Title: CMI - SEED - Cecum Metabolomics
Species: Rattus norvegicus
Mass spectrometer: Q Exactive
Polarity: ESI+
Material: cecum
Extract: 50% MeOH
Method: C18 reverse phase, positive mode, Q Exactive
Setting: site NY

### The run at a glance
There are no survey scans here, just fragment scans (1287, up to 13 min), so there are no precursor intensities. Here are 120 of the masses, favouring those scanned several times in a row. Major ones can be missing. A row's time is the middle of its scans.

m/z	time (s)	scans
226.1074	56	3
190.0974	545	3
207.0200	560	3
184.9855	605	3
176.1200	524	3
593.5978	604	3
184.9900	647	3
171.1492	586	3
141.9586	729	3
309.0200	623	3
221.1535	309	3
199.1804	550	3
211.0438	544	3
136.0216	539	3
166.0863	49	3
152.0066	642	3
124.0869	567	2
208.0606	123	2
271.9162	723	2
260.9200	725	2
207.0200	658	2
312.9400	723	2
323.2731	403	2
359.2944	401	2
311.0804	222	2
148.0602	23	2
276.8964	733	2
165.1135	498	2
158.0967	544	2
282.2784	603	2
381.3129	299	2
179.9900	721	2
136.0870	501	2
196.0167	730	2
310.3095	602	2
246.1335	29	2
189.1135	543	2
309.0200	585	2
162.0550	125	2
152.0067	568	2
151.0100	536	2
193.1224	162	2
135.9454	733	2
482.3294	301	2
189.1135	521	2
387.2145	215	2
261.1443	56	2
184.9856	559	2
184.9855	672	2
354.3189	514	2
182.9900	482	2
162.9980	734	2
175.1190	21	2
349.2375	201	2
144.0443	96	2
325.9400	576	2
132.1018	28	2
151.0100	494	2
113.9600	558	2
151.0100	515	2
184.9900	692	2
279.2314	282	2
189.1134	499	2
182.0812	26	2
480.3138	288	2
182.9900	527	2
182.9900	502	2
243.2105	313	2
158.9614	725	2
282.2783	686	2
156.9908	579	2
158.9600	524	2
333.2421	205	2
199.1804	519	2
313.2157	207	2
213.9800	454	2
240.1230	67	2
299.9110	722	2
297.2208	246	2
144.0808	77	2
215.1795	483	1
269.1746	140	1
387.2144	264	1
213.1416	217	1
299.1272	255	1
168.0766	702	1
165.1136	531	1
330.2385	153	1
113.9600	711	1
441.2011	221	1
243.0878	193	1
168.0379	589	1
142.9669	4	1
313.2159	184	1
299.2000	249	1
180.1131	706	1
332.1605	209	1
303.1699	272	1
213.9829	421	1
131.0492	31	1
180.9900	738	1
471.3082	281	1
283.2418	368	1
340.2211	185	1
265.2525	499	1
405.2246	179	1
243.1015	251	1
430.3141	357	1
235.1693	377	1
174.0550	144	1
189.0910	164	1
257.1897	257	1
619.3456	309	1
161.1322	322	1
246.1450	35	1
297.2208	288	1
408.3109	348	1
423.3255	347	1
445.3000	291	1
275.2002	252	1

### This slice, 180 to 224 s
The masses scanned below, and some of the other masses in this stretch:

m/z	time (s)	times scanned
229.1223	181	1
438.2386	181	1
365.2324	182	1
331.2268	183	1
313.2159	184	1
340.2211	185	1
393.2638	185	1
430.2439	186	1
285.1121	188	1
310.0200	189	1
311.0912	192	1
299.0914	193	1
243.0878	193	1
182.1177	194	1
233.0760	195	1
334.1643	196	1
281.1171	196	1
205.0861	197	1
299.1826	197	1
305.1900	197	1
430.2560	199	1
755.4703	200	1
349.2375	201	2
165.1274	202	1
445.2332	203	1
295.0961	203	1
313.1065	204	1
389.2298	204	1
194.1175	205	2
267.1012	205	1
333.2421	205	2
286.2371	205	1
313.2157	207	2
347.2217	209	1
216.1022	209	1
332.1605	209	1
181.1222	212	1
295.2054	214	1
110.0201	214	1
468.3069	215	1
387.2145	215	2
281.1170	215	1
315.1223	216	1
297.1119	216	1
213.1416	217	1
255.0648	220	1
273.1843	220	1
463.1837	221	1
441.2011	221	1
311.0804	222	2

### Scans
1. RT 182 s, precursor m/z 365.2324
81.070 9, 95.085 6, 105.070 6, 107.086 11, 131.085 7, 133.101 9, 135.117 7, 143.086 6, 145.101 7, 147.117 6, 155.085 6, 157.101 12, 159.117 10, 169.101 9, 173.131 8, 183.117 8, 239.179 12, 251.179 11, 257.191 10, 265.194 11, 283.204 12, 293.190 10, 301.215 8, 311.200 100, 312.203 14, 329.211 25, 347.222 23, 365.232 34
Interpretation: C21H33O5+; most likely C21H32O5 as [M+H]+. No structure assigned.
Fragment ions:
- 81.070 = C6H9+
- 95.085 = C7H11+
- 105.070 = C8H9+
- 107.086 = C8H11+
- 131.085 = C10H11+
- 133.101 = C10H13+
- 135.117 = C10H15+
- 143.086 = C11H11+
- 145.101 = C11H13+
- 147.117 = C11H15+
- 155.085 = C12H11+
- 157.101 = C12H13+
- 159.117 = C12H15+
- 169.101 = C13H13+
- 183.117 = C14H15+
- 239.179 = C18H23+
- 251.179 = C19H23+
- 257.191 = C18H25O+ loss of C3H8O4
- 293.190 = C21H25O+
- 301.215 = C20H29O2+ loss of CH2O2 + H2O
- 311.200 = C21H27O2+ loss of 3 H2O
- 329.211 = C21H29O3+ loss of 2 H2O
- 347.222 = C21H31O4+ loss of H2O
- 365.232 = C21H33O5+ (precursor)
Possible structures for C21H32O5 [M+H]+ (probability):
- 3a,11b,21-Trihydroxy-20-oxo-5b-pregnan-18-al, CC12CCC(O)CC1CCC1C2C(O)CC2(C=O)C(C(=O)CO)CCC12: 27%
- Tetrahydrocortisone, CC12CCC(O)CC1CCC1C2C(=O)CC2(C)C1CCC2(O)C(=O)CO: 16%
- Tetrahydroaldosterone, CC12CCC(O)CC1CCC1C2C2CC3(C(O)O2)C(C(=O)CO)CCC13: 5%
- something else: 52%

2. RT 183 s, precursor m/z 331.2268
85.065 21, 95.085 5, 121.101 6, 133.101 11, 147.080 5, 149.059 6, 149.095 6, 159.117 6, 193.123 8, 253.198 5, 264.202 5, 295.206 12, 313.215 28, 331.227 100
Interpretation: The ion is C21H31O3+.
Fragment ions:
- 85.065 = C5H9O+
- 95.085 = C7H11+
- 121.101 = C9H13+
- 133.101 = C10H13+ loss of C11H18O3
- 147.080 = C10H11O+ loss of C11H20O2
- 149.059 = C9H9O2+ loss of C12H22O
- 149.095 = C10H13O+ loss of C11H18O2
- 159.117 = C12H15+ loss of C9H16O3
- 193.123 = C12H17O2+ loss of C9H14O
- 295.206 = C21H27O+ loss of 2 H2O
- 313.215 = C21H29O2+ loss of H2O
- 331.227 = C21H31O3+ (precursor)

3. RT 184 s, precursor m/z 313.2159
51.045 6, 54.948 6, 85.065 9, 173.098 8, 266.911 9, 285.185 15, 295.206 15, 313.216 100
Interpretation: C21H29O2+; most likely C21H28O2 as [M+H]+. No structure assigned.
Fragment ions:
- 85.065 = C5H9O+
- 285.185 = C19H25O2+ loss of C2H4
- 295.206 = C21H27O+ loss of H2O
- 313.216 = C21H29O2+ (precursor)
Possible structures (probability):
- dydrogesterone, CC(=O)C1CCC2C3C=CC4=CC(=O)CCC4(C)C3CCC12C as [M+H]+: 48%
- 6beta-hydroxyprogesterone, CC(=O)C1CCC2C3CC(O)C4=CC(=O)CCC4(C)C3CCC12C as [M+H-H2O]+: 10%
- COc1ccc2c(c1)CCC1C2CCC2(C)C(C(C)=O)CCC12 as [M+H]+: 5%
- CC(=O)C1CCC2C3CCc4cc(C)cc(O)c4C3CCC12C as [M+H]+: 3%
- CC(=O)c1ccc2c(c1C)CC1C2CCC2CC(O)CCC21C as [M+H]+: 3%
- something else: 31%

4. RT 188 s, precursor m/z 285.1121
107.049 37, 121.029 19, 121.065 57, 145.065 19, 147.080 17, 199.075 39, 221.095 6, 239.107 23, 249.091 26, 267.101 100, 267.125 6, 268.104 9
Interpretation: C17H17O4+; most likely C17H16O4 as [M+H]+. No structure assigned.
Fragment ions:
- 107.049 = C7H7O+ loss of C10H10O3
- 121.029 = C7H5O2+ loss of C10H12O2
- 121.065 = C8H9O+ loss of C9H8O3
- 145.065 = C10H9O+ loss of C7H8O3
- 147.080 = C10H11O+ loss of C7H6O3
- 199.075 = C13H11O2+ loss of C4H6O2
- 239.107 = C16H15O2+ loss of CH2O2
- 249.091 = C17H13O2+ loss of 2 H2O
- 267.101 = C17H15O3+ loss of H2O

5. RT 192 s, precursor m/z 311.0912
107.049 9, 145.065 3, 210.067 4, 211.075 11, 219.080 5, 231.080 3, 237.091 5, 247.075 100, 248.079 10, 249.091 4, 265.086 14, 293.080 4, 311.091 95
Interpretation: C18H15O5+; most likely C18H14O5 as [M+H]+. No structure assigned.
Fragment ions:
- 107.049 = C7H7O+
- 211.075 = C14H11O2+ loss of C4H4O3
- 219.080 = C16H11O+ loss of C2H4O4
- 237.091 = C16H13O2+ loss of C2H2O3
- 247.075 = C17H11O2+ loss of CH2O2 + H2O
- 249.091 = C17H13O2+ loss of CH2O3
- 265.086 = C17H13O3+ loss of CH2O2
- 311.091 = C18H15O5+ (precursor)

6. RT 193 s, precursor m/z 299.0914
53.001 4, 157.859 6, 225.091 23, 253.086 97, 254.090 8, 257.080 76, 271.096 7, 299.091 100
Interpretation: The ion is C17H15O5+.
Fragment ions:
- 225.091 = C15H13O2+ loss of C2H2O3
- 253.086 = C16H13O3+ loss of CH2O2
- 257.080 = C15H13O4+ loss of C2H2O
- 271.096 = C16H15O4+ loss of CO
- 299.091 = C17H15O5+ (precursor)

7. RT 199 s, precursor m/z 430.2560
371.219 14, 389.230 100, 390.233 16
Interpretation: Best ion formula, uncertain: C23H37NNaO5+. Another ion of the same compound would help confirm this.
Fragment ions:
- 371.219 = C21H32NaO4+ loss of C2H5NO
- 389.230 = C21H34NaO5+ loss of C2H3N

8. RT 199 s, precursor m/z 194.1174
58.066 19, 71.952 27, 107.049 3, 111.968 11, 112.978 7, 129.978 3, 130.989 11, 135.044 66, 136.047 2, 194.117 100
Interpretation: C11H16NO2+; most likely C11H16NO2 as [M]+. No structure assigned.
Fragment ions:
- 58.066 = C3H8N+ loss of C8H8O2
- 107.049 = C7H7O+ loss of C4H9NO
- 135.044 = C8H7O2+ loss of C3H9N
- 194.117 = C11H16NO2+ (precursor)
Possible structures for C11H16NO2 [M]+ (probability):
- (4-carboxyphenyl)methyl-trimethylazanium, C[N+](C)(C)Cc1ccc(C(=O)O)cc1: 48%
- (3-carboxyphenyl)methyl-trimethylazanium, C[N+](C)(C)Cc1cccc(C(=O)O)c1: 3%
- something else: 49%

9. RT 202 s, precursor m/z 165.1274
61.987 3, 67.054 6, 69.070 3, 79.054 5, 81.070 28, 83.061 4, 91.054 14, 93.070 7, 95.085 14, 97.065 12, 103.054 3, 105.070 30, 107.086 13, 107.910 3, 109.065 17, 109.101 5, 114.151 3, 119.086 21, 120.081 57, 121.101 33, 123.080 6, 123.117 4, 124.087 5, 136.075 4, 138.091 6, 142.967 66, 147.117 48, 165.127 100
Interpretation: Neutral losses: H2O to 147.117, C2H6O to 119.086, C4H8 to 109.065, C5H8 to 97.065. Fragments with one fitting formula: 147.117 C11H15+, 124.087 C6H10N3+, 123.117 C9H15+, 123.080 C8H11O+, 121.101 C9H13+, 120.081 C8H10N+, 119.086 C9H11+, 109.101 C8H13+, 109.065 C7H9O+, 107.086 C8H11+, 105.070 C8H9+, 97.065 C6H9O+, 95.085 C7H11+, 93.070 C7H9+, 91.054 C7H7+, 81.070 C6H9+, 79.054 C6H7+, 67.054 C5H7+. Possible markers: 120.081 (phenylalanine immonium), 91.054 (benzyl or tropylium). No formula scored well. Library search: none.

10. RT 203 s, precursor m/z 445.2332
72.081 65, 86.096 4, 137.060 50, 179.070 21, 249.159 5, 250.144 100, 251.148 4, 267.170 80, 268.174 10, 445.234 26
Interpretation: [M+H]+ of C24H32N2O6; best candidate, uncertain: JBIR-94, COc1cc(CCC(=O)NCCCCNC(=O)CCc2ccc(O)c(OC)c2)ccc1O.
Fragment ions:
- 72.081 = C4H10N+
- 86.096 = C5H12N+
- 137.060 = C8H9O2+
- 179.070 = C10H11O3+
- 249.159 = C14H21N2O2+ loss of C10H12O4
- 250.144 = C14H20NO3+ loss of C10H13NO3
- 267.170 = C14H23N2O3+ loss of C10H10O3
- 445.234 = C24H33N2O6+ (precursor)
Possible structures for C24H32N2O6 [M+H]+ (probability):
- JBIR-94, COc1cc(CCC(=O)NCCCCNC(=O)CCc2ccc(O)c(OC)c2)ccc1O: 70%
- something else: 30%

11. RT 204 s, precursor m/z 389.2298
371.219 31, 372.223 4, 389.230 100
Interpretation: [M+Na]+ of C21H34O5; best candidate, uncertain: Arbaprostil, CCCCCC(C)(O)C=CC1C(O)CC(=O)C1CC=CCCCC(=O)O. Likely class: Fatty Acyls.
Fragment ions:
- 371.219 = C21H32NaO4+ loss of H2O
- 389.230 = C21H34NaO5+ (precursor)
Possible structures for C21H34O5 [M+Na]+ (probability):
- Arbaprostil, CCCCCC(C)(O)C=CC1C(O)CC(=O)C1CC=CCCCC(=O)O: 65%
- Prostaglandin E2 methyl ester, CCCCCC(O)C=CC1C(O)CC(=O)C1CC=CCCCC(=O)OC: 4%
- CCCCCC(O)C=CC1C(CCCCCCC(=O)O)=C(C=O)CC1O: 3%
- something else: 28%

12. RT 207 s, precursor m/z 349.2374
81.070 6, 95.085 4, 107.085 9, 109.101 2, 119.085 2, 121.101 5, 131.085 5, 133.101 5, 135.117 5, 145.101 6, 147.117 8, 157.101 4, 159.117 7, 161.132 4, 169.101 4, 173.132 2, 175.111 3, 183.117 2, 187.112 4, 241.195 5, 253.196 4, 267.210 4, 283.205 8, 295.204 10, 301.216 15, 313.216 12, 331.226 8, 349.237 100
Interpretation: [M+H]+ of C21H32O4; best candidate, uncertain: Alfadolone, CC12CC(=O)C3C(CCC4CC(O)CCC43C)C1CCC2C(=O)CO. Likely class: Steroids and steroid derivatives.
Fragment ions:
- 81.070 = C6H9+
- 95.085 = C7H11+
- 107.085 = C8H11+
- 109.101 = C8H13+
- 119.085 = C9H11+
- 121.101 = C9H13+
- 131.085 = C10H11+
- 133.101 = C10H13+
- 135.117 = C10H15+
- 145.101 = C11H13+
- 147.117 = C11H15+
- 157.101 = C12H13+ loss of C9H20O4
- 159.117 = C12H15+ loss of C9H18O4
- 161.132 = C12H17+ loss of C9H16O4
- 169.101 = C13H13+
- 173.132 = C13H17+ loss of C8H16O4
- 175.111 = C12H15O+ loss of C9H18O3
- 183.117 = C14H15+
- 187.112 = C13H15O+ loss of C8H18O3
- 241.195 = C18H25+ loss of C3H8O4
- 267.210 = C20H27+
- 283.205 = C20H27O+
- 295.204 = C21H27O+ loss of 3 H2O
- 301.216 = C20H29O2+ loss of CH4O2
- 313.216 = C21H29O2+ loss of 2 H2O
- 331.226 = C21H31O3+ loss of H2O
- 349.237 = C21H33O4+ (precursor)
Possible structures for C21H32O4 [M+H]+ (probability):
- Alfadolone, CC12CC(=O)C3C(CCC4CC(O)CCC43C)C1CCC2C(=O)CO: 61%
- CC(=O)C1(O)CCC2C3CCC4CC(O)CCC4(C)C3C(=O)CC21C: 7%
- CC12CCCCC1CCC1C2C2CC3(C(O)O2)C(C(=O)CO)CCC13: 5%
- CC12CCC(O)CC1CCC1C2C(=O)CC2(C)C1CCC(=O)C2(C)O: 4%
- something else: 23%

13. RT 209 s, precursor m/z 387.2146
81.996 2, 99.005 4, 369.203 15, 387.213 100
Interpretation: The ion is C21H32NaO5+.
Fragment ions:
- 99.005 = C2H4NaO3+
- 369.203 = C21H30NaO4+ loss of H2O
- 387.213 = C21H32NaO5+ (precursor)

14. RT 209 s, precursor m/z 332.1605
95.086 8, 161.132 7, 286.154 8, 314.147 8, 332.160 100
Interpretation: Best ion formula, uncertain: C17H22N3O4+.
Fragment ions:
- 95.086 = C7H11+
- 161.132 = C12H17+ loss of C5H5N3O4
- 286.154 = C16H20N3O2+ loss of CH2O2
- 332.160 = C17H22N3O4+ (precursor)

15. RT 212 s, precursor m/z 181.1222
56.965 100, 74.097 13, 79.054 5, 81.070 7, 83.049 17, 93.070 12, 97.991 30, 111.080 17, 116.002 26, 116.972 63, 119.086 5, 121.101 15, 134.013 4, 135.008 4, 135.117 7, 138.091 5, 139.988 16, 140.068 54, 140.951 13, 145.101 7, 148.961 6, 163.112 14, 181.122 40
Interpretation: The ion is C11H17O2+. Another ion of the same compound would help confirm this. Much of the strong signal is not assigned to this ion.

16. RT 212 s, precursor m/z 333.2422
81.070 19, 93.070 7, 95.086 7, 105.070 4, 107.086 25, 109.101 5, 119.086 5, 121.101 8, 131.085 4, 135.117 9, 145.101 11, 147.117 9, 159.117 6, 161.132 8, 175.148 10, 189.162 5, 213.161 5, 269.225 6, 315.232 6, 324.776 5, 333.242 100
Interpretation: C21H33O3+; most likely C21H32O3 as [M+H]+. No structure assigned.
Fragment ions:
- 81.070 = C6H9+
- 93.070 = C7H9+
- 95.086 = C7H11+
- 105.070 = C8H9+
- 107.086 = C8H11+
- 109.101 = C8H13+
- 119.086 = C9H11+
- 121.101 = C9H13+
- 131.085 = C10H11+
- 135.117 = C10H15+ loss of C11H18O3
- 145.101 = C11H13+ loss of C10H20O3
- 147.117 = C11H15+ loss of C10H18O3
- 159.117 = C12H15+ loss of C9H18O3
- 161.132 = C12H17+ loss of C9H16O3
- 175.148 = C13H19+ loss of C8H14O3
- 315.232 = C21H31O2+ loss of H2O
- 333.242 = C21H33O3+ (precursor)
Possible structures for C21H32O3 [M+H]+ (probability):
- oxymetholone, CC12CC(=CO)C(=O)CC1CCC1C2CCC2(C)C1CCC2(C)O: 27%
- 5beta-dihydrodeoxycorticosterone, CC12CCC(=O)CC1CCC1C2CCC2(C)C(C(=O)CO)CCC12: 21%
- Alfaxalone, CC(=O)C1CCC2C3CCC4CC(O)CCC4(C)C3C(=O)CC12C: 6%
- something else: 46%

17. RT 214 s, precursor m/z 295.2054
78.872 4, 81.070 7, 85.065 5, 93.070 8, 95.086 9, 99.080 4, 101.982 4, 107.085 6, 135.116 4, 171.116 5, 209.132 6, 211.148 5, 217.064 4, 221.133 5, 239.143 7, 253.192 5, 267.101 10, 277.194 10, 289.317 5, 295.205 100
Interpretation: Best ion formula, uncertain: C21H27O+.
Fragment ions:
- 81.070 = C6H9+
- 85.065 = C5H9O+
- 93.070 = C7H9+
- 95.086 = C7H11+
- 99.080 = C6H11O+ loss of C15H16
- 107.085 = C8H11+ loss of C13H16O
- 135.116 = C10H15+ loss of C11H12O
- 171.116 = C13H15+ loss of C8H12O
- 209.132 = C16H17+ loss of C5H10O
- 211.148 = C16H19+ loss of C5H8O
- 221.133 = C17H17+ loss of C4H10O
- 239.143 = C17H19O+ loss of C4H8
- 277.194 = C21H25+ loss of H2O
- 295.205 = C21H27O+ (precursor)
Possible structures (probability):
- CC12CCC(O)CC1=CC=C1C2CCC2(C)C(C(=O)CO)CCC12 as [M+H-2H2O]+: 10%
- CC(=O)C1CCC2C3=CC=C4CC(O)CCC4(C)C3=CCC12C as [M+H-H2O]+: 6%
- 6beta-hydroxyprogesterone, CC(=O)C1CCC2C3CC(O)C4=CC(=O)CCC4(C)C3CCC12C as [M+H-2H2O]+: 5%
- E-volkendousin, CC=C1C(=O)CC2C3CC=C4C(O)C(O)CCC4(C)C3CCC12C as [M+H-2H2O]+: 4%
- something else: 75%

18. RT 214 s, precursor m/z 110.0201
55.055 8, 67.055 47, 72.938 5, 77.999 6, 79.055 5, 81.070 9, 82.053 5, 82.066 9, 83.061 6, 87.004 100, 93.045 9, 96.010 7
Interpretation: Reads as inorganic or metal-containing ion. This scan alone may not settle the call.

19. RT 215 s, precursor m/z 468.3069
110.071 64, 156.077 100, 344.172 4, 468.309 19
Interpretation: Best ion formula, uncertain: C24H42N3O6+.
Fragment ions:
- 110.071 = C5H8N3+
- 156.077 = C6H10N3O2+
- 468.309 = C24H42N3O6+ (precursor)

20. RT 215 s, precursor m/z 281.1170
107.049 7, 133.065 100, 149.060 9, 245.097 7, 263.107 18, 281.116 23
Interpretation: The ion is C18H17O3+.
Fragment ions:
- 107.049 = C7H7O+ loss of C11H10O2
- 133.065 = C9H9O+ loss of C9H8O2
- 149.060 = C9H9O2+ loss of C9H8O
- 245.097 = C18H13O+ loss of 2 H2O
- 263.107 = C18H15O2+ loss of H2O
- 281.116 = C18H17O3+ (precursor)

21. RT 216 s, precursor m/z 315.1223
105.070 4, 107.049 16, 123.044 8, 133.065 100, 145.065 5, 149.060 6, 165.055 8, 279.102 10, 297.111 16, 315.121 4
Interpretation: C18H19O5+; most likely C18H18O5 as [M+H]+. No structure assigned. Likely class: Furanoid lignans.
Fragment ions:
- 105.070 = C8H9+
- 107.049 = C7H7O+
- 123.044 = C7H7O2+ loss of C11H12O3
- 133.065 = C9H9O+ loss of C9H10O4
- 145.065 = C10H9O+ loss of C8H10O4
- 149.060 = C9H9O2+ loss of C9H10O3
- 165.055 = C9H9O3+ loss of C9H10O2
- 279.102 = C18H15O3+ loss of 2 H2O
- 297.111 = C18H17O4+ loss of H2O
- 315.121 = C18H19O5+ (precursor)
Possible structures for C18H18O5 [M+H]+ (probability):
- 5-Hydroxyenterolactone, O=C1OCC(Cc2cccc(O)c2)C1Cc1cc(O)cc(O)c1: 26%
- 4'-Hydroxyenterolactone, O=C1OCC(Cc2ccc(O)c(O)c2)C1Cc1cccc(O)c1: 10%
- 4-Hydroxyenterolactone, O=C1OCC(Cc2cccc(O)c2)C1Cc1ccc(O)c(O)c1: 8%
- 6'-Hydroxyenterolactone, O=C1OCC(Cc2cc(O)ccc2O)C1Cc1cccc(O)c1: 4%
- 6-Hydroxyenterolactone, O=C1OCC(Cc2cccc(O)c2)C1Cc1cc(O)ccc1O: 4%
- something else: 48%

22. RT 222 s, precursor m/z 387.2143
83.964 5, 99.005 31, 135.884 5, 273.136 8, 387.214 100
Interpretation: C21H32NaO5+; most likely C21H32O5 as [M+Na]+. No structure assigned.
Fragment ions:
- 99.005 = C2H4NaO3+
- 387.214 = C21H32NaO5+ (precursor)
Possible structures for C21H32O5 [M+Na]+ (probability):
- Tetrahydrocortisone, CC12CCC(O)CC1CCC1C2C(=O)CC2(C)C1CCC2(O)C(=O)CO: 27%
- O=C(O)COCCC1=CC2CC(O)C(C(=O)CCC3CCCCC3)C2C1: 3%
- something else: 70%

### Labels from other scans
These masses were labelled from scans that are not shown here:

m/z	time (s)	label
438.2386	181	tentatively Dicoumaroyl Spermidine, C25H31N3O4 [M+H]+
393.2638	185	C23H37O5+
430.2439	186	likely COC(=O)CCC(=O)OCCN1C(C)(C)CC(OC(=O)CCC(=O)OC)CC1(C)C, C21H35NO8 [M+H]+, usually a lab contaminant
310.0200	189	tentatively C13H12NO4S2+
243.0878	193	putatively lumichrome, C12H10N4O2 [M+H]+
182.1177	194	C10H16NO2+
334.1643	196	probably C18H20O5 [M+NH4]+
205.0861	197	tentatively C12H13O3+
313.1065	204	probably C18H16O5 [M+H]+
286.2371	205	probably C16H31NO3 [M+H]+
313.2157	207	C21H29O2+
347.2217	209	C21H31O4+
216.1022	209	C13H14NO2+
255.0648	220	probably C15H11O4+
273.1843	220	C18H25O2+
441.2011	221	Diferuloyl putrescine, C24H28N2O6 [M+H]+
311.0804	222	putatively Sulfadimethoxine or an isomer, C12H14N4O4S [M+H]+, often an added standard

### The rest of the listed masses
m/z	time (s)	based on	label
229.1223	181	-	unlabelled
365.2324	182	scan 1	probably C21H32O5 [M+H]+
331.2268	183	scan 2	C21H31O3+
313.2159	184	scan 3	probably C21H28O2 [M+H]+
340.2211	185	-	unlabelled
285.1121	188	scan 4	probably C17H16O4 [M+H]+
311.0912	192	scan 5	probably C18H14O5 [M+H]+
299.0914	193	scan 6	C17H15O5+
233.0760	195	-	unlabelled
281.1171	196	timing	probably [M+H-2H2O]+ of the molecule that gives 334.1643 (C18H20O5)
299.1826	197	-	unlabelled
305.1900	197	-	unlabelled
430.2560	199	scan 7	tentatively C23H37NNaO5+
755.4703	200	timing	probably [2M+Na]+ of the molecule that gives 389.2298 (tentatively Arbaprostil)
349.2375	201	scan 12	tentatively Alfadolone, C21H32O4 [M+H]+
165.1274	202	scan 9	unlabelled
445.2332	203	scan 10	tentatively JBIR-94, C24H32N2O6 [M+H]+
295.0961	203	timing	probably [M+H-H2O]+ of the molecule that gives 313.1065 (C18H16O5)
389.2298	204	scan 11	tentatively Arbaprostil, C21H34O5 [M+Na]+
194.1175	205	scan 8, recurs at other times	probably C11H16NO2 [M]+ (perhaps background, or a peak's tail)
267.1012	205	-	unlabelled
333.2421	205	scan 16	probably C21H32O3 [M+H]+
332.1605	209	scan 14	tentatively C17H22N3O4+
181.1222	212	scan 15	probably C11H17O2+ (the spectrum may be mixed)
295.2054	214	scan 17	tentatively C21H27O+
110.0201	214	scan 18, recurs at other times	probably an inorganic or metal-containing ion (perhaps background, or a peak's tail)
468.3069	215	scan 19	tentatively C24H42N3O6+
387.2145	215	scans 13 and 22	probably C21H32O5 [M+Na]+
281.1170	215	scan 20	C18H17O3+
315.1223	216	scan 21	probably C18H18O5 [M+H]+
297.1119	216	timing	probably [M+H-H2O]+ of the molecule that gives 315.1223 (C18H18O5)
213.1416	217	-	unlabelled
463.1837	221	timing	probably [M+Na]+ of the molecule that gives 441.2011 (Diferuloyl putrescine)

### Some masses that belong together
- At 196 s, 2 masses probably come from one molecule, C18H20O5: 334.1643 [M+NH4]+ and 281.1171 [M+H-2H2O]+.
- At 204 s, 2 masses probably come from one molecule, C18H16O5: 313.1065 [M+H]+ and 295.0961 [M+H-H2O]+.
- At 204 s, 2 masses probably come from one molecule, tentatively Arbaprostil (C21H34O5): 389.2298 [M+Na]+ and 755.4703 [2M+Na]+.
- At 216 s, 2 masses probably come from one molecule, C18H18O5: 315.1223 [M+H]+ and 297.1119 [M+H-H2O]+.
- At 221 s, 2 masses probably come from one molecule, Diferuloyl putrescine (C24H28N2O6): 441.2011 [M+H]+ and 463.1837 [M+Na]+.